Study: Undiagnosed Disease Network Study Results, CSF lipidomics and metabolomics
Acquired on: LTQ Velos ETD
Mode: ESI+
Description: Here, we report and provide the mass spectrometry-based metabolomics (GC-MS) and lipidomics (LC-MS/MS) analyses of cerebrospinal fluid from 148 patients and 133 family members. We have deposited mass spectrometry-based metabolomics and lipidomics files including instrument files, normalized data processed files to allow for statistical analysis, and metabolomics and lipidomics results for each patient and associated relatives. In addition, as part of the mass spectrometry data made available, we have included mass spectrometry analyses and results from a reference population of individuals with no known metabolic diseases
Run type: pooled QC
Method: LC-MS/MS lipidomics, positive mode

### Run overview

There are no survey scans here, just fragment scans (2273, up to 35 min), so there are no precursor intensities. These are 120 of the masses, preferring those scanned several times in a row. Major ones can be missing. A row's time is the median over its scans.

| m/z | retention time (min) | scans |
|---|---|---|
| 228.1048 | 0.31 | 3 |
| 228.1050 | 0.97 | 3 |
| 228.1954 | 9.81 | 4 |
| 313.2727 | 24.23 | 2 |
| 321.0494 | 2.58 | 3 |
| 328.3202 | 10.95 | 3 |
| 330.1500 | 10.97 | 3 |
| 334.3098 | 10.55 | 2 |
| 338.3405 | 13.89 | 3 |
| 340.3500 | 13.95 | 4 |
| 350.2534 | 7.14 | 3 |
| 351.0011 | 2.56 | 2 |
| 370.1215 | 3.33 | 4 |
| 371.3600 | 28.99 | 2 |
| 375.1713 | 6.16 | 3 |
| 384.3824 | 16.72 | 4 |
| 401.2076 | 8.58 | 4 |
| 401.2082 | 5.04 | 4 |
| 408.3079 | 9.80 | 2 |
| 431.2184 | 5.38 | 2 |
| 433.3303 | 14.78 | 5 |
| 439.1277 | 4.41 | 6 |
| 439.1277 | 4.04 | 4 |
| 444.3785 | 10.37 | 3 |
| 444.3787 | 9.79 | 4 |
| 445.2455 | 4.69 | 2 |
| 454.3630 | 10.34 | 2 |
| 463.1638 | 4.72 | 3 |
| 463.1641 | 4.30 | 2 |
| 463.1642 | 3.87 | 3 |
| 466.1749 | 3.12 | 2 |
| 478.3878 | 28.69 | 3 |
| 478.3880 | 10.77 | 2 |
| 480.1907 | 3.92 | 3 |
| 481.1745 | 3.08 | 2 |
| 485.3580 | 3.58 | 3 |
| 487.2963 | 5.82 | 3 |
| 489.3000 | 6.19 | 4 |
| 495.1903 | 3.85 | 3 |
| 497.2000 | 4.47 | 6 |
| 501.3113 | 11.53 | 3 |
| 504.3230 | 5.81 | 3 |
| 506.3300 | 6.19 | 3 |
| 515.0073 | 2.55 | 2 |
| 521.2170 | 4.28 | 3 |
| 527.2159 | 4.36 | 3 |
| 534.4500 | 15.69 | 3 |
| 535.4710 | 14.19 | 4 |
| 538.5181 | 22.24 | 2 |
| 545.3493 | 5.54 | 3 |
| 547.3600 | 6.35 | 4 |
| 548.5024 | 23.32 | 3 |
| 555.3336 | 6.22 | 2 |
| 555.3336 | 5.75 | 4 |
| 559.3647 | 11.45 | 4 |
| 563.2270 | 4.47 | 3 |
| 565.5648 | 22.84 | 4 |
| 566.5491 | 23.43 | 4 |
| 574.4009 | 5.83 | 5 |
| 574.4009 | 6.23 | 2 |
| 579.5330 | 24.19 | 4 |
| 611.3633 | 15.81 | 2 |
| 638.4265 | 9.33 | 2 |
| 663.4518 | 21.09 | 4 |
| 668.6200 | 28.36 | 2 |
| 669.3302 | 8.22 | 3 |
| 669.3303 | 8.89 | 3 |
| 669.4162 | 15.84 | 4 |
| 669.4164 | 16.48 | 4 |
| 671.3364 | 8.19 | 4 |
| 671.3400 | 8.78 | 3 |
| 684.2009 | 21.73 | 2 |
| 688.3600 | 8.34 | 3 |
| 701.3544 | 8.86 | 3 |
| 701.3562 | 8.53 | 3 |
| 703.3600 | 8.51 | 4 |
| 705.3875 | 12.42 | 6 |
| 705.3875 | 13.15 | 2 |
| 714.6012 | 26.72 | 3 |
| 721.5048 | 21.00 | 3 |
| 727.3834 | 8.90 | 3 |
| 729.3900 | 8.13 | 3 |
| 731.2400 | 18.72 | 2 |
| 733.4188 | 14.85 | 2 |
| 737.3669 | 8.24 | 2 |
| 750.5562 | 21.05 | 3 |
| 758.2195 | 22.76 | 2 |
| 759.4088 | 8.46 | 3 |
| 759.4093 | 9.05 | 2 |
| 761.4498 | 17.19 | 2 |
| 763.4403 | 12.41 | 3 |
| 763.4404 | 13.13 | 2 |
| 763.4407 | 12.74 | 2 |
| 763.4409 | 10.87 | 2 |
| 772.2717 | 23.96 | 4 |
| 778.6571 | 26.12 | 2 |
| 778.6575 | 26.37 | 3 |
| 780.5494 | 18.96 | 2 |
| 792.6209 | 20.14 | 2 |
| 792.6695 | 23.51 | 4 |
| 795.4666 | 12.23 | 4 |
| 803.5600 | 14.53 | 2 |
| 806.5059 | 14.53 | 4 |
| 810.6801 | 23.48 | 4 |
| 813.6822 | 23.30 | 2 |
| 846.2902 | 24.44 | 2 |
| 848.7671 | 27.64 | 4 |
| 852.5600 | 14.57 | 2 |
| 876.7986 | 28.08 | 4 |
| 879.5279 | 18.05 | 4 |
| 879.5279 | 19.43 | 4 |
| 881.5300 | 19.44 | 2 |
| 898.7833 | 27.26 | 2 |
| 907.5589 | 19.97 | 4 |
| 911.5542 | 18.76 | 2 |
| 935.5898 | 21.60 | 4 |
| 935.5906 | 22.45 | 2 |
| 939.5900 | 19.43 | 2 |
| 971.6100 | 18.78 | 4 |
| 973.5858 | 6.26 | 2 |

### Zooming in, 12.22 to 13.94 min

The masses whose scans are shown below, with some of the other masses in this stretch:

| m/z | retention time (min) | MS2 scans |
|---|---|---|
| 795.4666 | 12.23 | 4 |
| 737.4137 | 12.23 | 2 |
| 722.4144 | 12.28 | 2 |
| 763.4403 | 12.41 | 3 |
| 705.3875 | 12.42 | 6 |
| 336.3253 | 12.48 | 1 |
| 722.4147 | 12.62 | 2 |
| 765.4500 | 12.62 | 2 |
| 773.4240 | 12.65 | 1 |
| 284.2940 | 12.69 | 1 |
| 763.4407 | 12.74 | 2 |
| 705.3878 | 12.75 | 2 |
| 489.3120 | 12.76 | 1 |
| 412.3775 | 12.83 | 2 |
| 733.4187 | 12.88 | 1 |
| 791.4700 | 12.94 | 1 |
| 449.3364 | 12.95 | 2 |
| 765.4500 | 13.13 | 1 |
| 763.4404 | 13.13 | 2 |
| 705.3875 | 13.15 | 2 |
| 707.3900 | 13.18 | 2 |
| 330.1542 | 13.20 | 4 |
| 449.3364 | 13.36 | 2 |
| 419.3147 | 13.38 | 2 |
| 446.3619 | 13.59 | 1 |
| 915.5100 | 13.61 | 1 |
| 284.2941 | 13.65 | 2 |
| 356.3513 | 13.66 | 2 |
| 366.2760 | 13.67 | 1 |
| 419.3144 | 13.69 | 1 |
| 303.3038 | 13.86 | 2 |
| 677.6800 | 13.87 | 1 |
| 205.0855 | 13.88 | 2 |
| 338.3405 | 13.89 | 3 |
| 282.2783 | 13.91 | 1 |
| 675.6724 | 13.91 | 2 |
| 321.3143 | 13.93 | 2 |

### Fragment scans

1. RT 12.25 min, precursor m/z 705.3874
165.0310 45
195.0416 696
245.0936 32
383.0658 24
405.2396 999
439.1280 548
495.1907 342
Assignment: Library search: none. Ranked ion formulas (unconfirmed): C35H63O10P2+ 0.34; C40H59NaO7P+ 0.11.

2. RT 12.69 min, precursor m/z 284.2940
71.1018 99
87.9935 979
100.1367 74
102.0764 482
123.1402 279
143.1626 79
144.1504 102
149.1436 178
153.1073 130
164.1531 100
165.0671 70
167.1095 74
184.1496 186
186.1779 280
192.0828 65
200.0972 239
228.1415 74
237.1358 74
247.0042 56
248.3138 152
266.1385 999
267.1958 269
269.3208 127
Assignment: Best ion formula, uncertain: C18H38NO+.

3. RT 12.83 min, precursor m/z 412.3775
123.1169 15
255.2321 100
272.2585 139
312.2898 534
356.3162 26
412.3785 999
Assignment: Ion C25H50NO3+, likely [M+H]+ of C25H49NO3; structure open. Confidence 0.88. Likely class: Fatty Acyls.
Annotated peaks: 255.2321 C16H31O2+ (loss of C9H19NO) | 272.2585 C16H34NO2+ (loss of C9H16O) | 312.2898 C19H38NO2+ (loss of C6H12O) | 356.3162 C21H42NO3+ (loss of C4H8) | 412.3785 C25H50NO3+ precursor
Chance of each structure for C25H49NO3 [M+H]+: CCCCCCCCCCCCCC(=O)OCCN1C(C)(C)CC(O)CC1(C)C (in silico) (0.18) | not listed (0.82)

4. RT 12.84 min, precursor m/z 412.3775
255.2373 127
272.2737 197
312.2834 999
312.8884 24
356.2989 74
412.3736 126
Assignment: Ion formula C25H50NO3+; adduct and structure open. This scan alone may not settle the call.

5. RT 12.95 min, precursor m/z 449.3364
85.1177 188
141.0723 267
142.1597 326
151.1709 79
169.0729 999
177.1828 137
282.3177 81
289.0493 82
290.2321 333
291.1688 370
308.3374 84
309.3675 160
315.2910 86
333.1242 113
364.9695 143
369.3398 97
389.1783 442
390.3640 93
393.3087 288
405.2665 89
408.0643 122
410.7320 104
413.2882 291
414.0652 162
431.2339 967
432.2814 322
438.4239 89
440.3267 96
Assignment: Best ion formula, uncertain: C26H45N2O4+. This scan alone may not settle the call.

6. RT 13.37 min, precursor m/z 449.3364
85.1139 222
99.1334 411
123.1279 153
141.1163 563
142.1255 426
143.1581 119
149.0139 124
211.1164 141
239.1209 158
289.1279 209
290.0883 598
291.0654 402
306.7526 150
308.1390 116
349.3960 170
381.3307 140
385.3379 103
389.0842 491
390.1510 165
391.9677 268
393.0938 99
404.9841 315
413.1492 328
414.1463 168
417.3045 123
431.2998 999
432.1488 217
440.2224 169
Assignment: Best ion formula, uncertain: C26H45N2O4+. This scan alone may not settle the call. Much of the strong signal is not assigned to this ion.

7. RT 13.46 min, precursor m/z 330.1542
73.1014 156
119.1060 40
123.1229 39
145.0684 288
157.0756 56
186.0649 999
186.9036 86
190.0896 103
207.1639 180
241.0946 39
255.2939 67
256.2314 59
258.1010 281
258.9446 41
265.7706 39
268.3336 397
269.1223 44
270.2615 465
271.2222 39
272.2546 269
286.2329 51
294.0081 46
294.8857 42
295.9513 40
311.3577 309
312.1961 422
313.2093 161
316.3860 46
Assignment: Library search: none. Formula: undetermined. Small ions: 157.0756 C10H9N2+, 73.1014 C5H13+.

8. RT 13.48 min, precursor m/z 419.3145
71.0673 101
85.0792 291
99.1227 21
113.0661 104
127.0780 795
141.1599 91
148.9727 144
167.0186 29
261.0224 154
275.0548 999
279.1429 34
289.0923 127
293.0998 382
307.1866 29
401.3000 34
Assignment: Ion formula C26H43O4+; adduct and structure open. This scan alone may not settle the call. Much of the strong signal is not assigned to this ion.

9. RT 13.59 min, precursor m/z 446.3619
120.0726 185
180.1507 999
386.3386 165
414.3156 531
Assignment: Best ion formula, uncertain: C28H48NO3+. Confidence 0.71.

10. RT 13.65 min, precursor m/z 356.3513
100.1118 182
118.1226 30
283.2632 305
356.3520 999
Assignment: [M+H]+ of C22H45NO2; probably 2-(diethylamino)ethyl hexadecanoate, CCCCCCCCCCCCCCCC(=O)OCCN(CC)CC or a near isomer. Confidence 0.75. Likely class: Fatty Acyls.
Annotated peaks: 100.1118 C6H14N+ | 118.1226 C6H16NO+ | 283.2632 C18H35O2+ (loss of C4H11N) | 356.3520 C22H46NO2+ precursor

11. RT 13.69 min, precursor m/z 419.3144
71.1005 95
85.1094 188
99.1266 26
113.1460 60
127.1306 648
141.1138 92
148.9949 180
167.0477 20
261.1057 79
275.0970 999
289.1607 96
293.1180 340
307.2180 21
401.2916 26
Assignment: Ion formula C26H43O4+; adduct and structure open. This scan alone may not settle the call. Much of the strong signal is not assigned to this ion.

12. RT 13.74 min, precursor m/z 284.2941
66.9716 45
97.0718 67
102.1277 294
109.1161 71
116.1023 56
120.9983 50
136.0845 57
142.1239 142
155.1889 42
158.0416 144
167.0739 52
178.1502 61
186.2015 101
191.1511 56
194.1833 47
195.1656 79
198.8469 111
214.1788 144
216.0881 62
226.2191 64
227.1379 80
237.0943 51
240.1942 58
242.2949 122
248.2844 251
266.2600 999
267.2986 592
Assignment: Ion formula C18H38NO+; adduct and structure open.

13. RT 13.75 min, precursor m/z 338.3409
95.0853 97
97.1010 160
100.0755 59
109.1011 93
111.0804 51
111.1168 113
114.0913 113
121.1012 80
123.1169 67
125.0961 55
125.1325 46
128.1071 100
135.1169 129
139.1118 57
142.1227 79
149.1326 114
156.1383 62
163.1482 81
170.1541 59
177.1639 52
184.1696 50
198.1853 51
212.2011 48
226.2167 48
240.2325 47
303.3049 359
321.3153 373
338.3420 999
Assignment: C22H43NO, seen as [M+H]+: FA 22:1 amide. Class: fatty acid amide.
Annotated peaks: 97.1010 C7H13+ | 109.1011 C8H13+ | 111.1168 C8H15+ | 114.0913 C6H12NO+ | 121.1012 C9H13+ | 123.1169 C9H15+ | 125.1325 C9H17+ | 128.1071 C7H14NO+ | 135.1169 C10H15+ | 139.1118 C9H15O+ (loss of C13H29N) | 142.1227 C8H16NO+ (loss of C14H28) | 149.1326 C11H17+ | 156.1383 C9H18NO+ (loss of C13H26) | 163.1482 C12H19+ | 170.1541 C10H20NO+ (loss of C12H24) | 177.1639 C13H21+ | 184.1696 C11H22NO+ (loss of C11H22) | 198.1853 C12H24NO+ (loss of C10H20) | 212.2011 C13H26NO+ (loss of C9H18) | 226.2167 C14H28NO+ (loss of C8H16) | 240.2325 C15H30NO+ (loss of C7H14) | 303.3049 C22H39+ (loss of H2O + NH3) | 321.3153 C22H41O+ (loss of NH3) | 338.3420 C22H44NO+ precursor

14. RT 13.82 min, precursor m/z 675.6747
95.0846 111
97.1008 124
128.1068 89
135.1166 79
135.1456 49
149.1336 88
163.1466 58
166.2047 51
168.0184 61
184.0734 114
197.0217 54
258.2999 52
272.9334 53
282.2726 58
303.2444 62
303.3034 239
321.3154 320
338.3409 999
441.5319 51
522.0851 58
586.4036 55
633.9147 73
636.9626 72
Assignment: Comes out with scan 13, and together they fit one molecule, C22H43NO, as [M+H]+ there and [2M+H]+ here. The ion is then C44H87N2O2+.
Annotated peaks: 95.0846 C7H11+ | 97.1008 C7H13+ | 128.1068 C7H14NO+ | 135.1166 C10H15+ | 303.3034 C22H39+ | 321.3154 C22H41O+ | 338.3409 C22H44NO+

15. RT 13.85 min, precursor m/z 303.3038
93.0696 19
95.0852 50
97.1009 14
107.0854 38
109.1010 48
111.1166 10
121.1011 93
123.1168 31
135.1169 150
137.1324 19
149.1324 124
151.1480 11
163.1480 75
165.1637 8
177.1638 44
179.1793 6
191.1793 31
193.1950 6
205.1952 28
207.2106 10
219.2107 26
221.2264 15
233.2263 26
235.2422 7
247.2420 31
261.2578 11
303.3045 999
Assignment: Ion formula C22H39+; adduct and structure open. May be an in-source fragment. Confidence 1.00.
Annotated peaks: 93.0696 C7H9+ | 95.0852 C7H11+ | 97.1009 C7H13+ | 107.0854 C8H11+ (loss of C14H28) | 109.1010 C8H13+ (loss of C14H26) | 111.1166 C8H15+ (loss of C14H24) | 121.1011 C9H13+ (loss of C13H26) | 123.1168 C9H15+ (loss of C13H24) | 135.1169 C10H15+ (loss of C12H24) | 137.1324 C10H17+ (loss of C12H22) | 149.1324 C11H17+ (loss of C11H22) | 151.1480 C11H19+ (loss of C11H20) | 163.1480 C12H19+ (loss of C10H20) | 165.1637 C12H21+ (loss of C10H18) | 177.1638 C13H21+ (loss of C9H18) | 191.1793 C14H23+ (loss of C8H16) | 193.1950 C14H25+ (loss of C8H14) | 205.1952 C15H25+ (loss of C7H14) | 207.2106 C15H27+ (loss of C7H12) | 219.2107 C16H27+ (loss of C6H12) | 221.2264 C16H29+ (loss of C6H10) | 233.2263 C17H29+ (loss of C5H10) | 235.2422 C17H31+ (loss of C5H8) | 247.2420 C18H31+ (loss of C4H8) | 261.2578 C19H33+ (loss of C3H6) | 303.3045 C22H39+ precursor

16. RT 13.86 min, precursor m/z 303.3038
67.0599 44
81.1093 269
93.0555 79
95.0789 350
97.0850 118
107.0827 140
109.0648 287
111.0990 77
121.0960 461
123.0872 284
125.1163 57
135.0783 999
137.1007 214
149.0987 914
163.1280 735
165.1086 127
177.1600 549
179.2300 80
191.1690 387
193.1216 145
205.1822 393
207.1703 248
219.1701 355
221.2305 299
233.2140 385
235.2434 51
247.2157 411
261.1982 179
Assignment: Ion formula C22H39+; adduct and structure open. This scan alone may not settle the call. Much of the strong signal is not assigned to this ion.

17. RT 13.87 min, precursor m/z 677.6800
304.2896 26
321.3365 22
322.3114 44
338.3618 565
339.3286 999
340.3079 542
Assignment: Best ion formula, uncertain: C44H87N2O2+. What was isolated is the M+2 isotope of that ion.

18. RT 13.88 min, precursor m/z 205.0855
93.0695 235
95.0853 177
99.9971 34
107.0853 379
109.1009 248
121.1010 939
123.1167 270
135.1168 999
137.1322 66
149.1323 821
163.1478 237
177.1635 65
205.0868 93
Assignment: Ion formula C12H13O3+; adduct and structure open.

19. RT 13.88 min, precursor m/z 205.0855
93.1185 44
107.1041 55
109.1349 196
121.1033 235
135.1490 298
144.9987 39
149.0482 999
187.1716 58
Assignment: Ion formula C12H13O3+; adduct and structure open. This scan alone may not settle the call. Much of the strong signal is not assigned to this ion.

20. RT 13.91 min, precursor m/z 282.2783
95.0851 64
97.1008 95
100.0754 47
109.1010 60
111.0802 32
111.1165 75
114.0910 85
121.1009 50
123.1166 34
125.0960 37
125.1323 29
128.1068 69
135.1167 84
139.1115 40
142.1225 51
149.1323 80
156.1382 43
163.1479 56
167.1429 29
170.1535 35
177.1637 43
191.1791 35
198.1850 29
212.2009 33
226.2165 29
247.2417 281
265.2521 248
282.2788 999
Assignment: A weak lead: FA 18:1 amide, C18H35NO, [M+H]+. Confidence 0.53.
Annotated peaks: 95.0851 C7H11+ (loss of C11H25NO) | 97.1008 C7H13+ (loss of C11H23NO) | 100.0754 C5H10NO+ (loss of C13H26) | 109.1010 C8H13+ (loss of C10H23NO) | 111.0802 C7H11O+ (loss of C11H25N) | 111.1165 C8H15+ (loss of C10H21NO) | 114.0910 C6H12NO+ (loss of C12H24) | 121.1009 C9H13+ | 123.1166 C9H15+ (loss of C9H21NO) | 125.0960 C8H13O+ (loss of C10H23N) | 125.1323 C9H17+ (loss of C9H19NO) | 128.1068 C7H14NO+ (loss of C11H22) | 135.1167 C10H15+ | 139.1115 C9H15O+ (loss of C9H21N) | 142.1225 C8H16NO+ (loss of C10H20) | 149.1323 C11H17+ | 156.1382 C9H18NO+ (loss of C9H18) | 167.1429 C11H19O+ (loss of C7H17N) | 170.1535 C10H20NO+ (loss of C8H16) | 198.1850 C12H24NO+ (loss of C6H12) | 212.2009 C13H26NO+ (loss of C5H10) | 226.2165 C14H28NO+ (loss of C4H8) | 247.2417 C18H31+ (loss of H2O + NH3) | 265.2521 C18H33O+ (loss of NH3) | 282.2788 C18H36NO+ precursor

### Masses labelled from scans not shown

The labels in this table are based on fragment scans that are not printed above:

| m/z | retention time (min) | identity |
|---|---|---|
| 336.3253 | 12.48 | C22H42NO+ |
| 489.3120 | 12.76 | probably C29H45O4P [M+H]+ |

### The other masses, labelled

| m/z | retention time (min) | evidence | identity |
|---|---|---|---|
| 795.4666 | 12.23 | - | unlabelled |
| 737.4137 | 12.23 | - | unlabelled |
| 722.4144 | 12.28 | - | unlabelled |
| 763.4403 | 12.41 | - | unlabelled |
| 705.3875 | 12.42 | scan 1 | unlabelled |
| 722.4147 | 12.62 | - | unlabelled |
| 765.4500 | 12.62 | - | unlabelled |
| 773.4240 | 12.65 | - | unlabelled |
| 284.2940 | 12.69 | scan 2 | tentatively C18H38NO+ |
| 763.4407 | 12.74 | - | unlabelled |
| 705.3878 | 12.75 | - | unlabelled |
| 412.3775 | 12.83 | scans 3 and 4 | probably C25H49NO3 [M+H]+ |
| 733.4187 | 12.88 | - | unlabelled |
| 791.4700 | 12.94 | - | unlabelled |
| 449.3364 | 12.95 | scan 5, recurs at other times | tentatively C26H45N2O4+ (perhaps background, or a peak's tail) |
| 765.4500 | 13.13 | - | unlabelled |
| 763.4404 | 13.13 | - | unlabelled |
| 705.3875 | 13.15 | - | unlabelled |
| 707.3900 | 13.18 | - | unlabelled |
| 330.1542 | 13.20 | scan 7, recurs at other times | unlabelled (perhaps background, or a peak's tail) |
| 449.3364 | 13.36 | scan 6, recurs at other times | tentatively C26H45N2O4+ (the spectrum may be mixed) (perhaps background, or a peak's tail) |
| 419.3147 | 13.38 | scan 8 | probably C26H43O4+ (the spectrum may be mixed) |
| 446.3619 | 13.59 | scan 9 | tentatively C28H48NO3+ |
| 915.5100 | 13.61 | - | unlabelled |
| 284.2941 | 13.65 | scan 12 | probably C18H38NO+ |
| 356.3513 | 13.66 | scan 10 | likely 2-(diethylamino)ethyl hexadecanoate or an isomer, C22H45NO2 [M+H]+, usually a lab contaminant |
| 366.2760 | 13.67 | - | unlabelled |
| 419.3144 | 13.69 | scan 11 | probably C26H43O4+ (the spectrum may be mixed) |
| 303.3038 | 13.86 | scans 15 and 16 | C22H39+ |
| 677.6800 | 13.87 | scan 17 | perhaps an isotope peak of C44H87N2O2+ |
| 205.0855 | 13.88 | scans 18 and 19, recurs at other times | probably C12H13O3+ (perhaps background, or a peak's tail) |
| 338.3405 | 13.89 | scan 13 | putatively FA 22:1 amide, C22H43NO [M+H]+, usually a lab contaminant |
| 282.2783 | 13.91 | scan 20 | tentatively FA 18:1 amide, C18H35NO [M+H]+, usually a lab contaminant |
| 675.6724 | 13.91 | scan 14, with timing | probably [2M+H]+ of the molecule that gives 338.3405 (putatively FA 22:1 amide), usually a lab contaminant |
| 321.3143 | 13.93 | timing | probably [M+H-NH3]+ of the molecule that gives 338.3405 (putatively FA 22:1 amide), usually a lab contaminant |

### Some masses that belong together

- At 13.89 min, 3 masses probably come from one molecule, putatively FA 22:1 amide (C22H43NO), usually a lab contaminant: 338.3405 [M+H]+, 675.6724 [2M+H]+ and 321.3143 [M+H-NH3]+.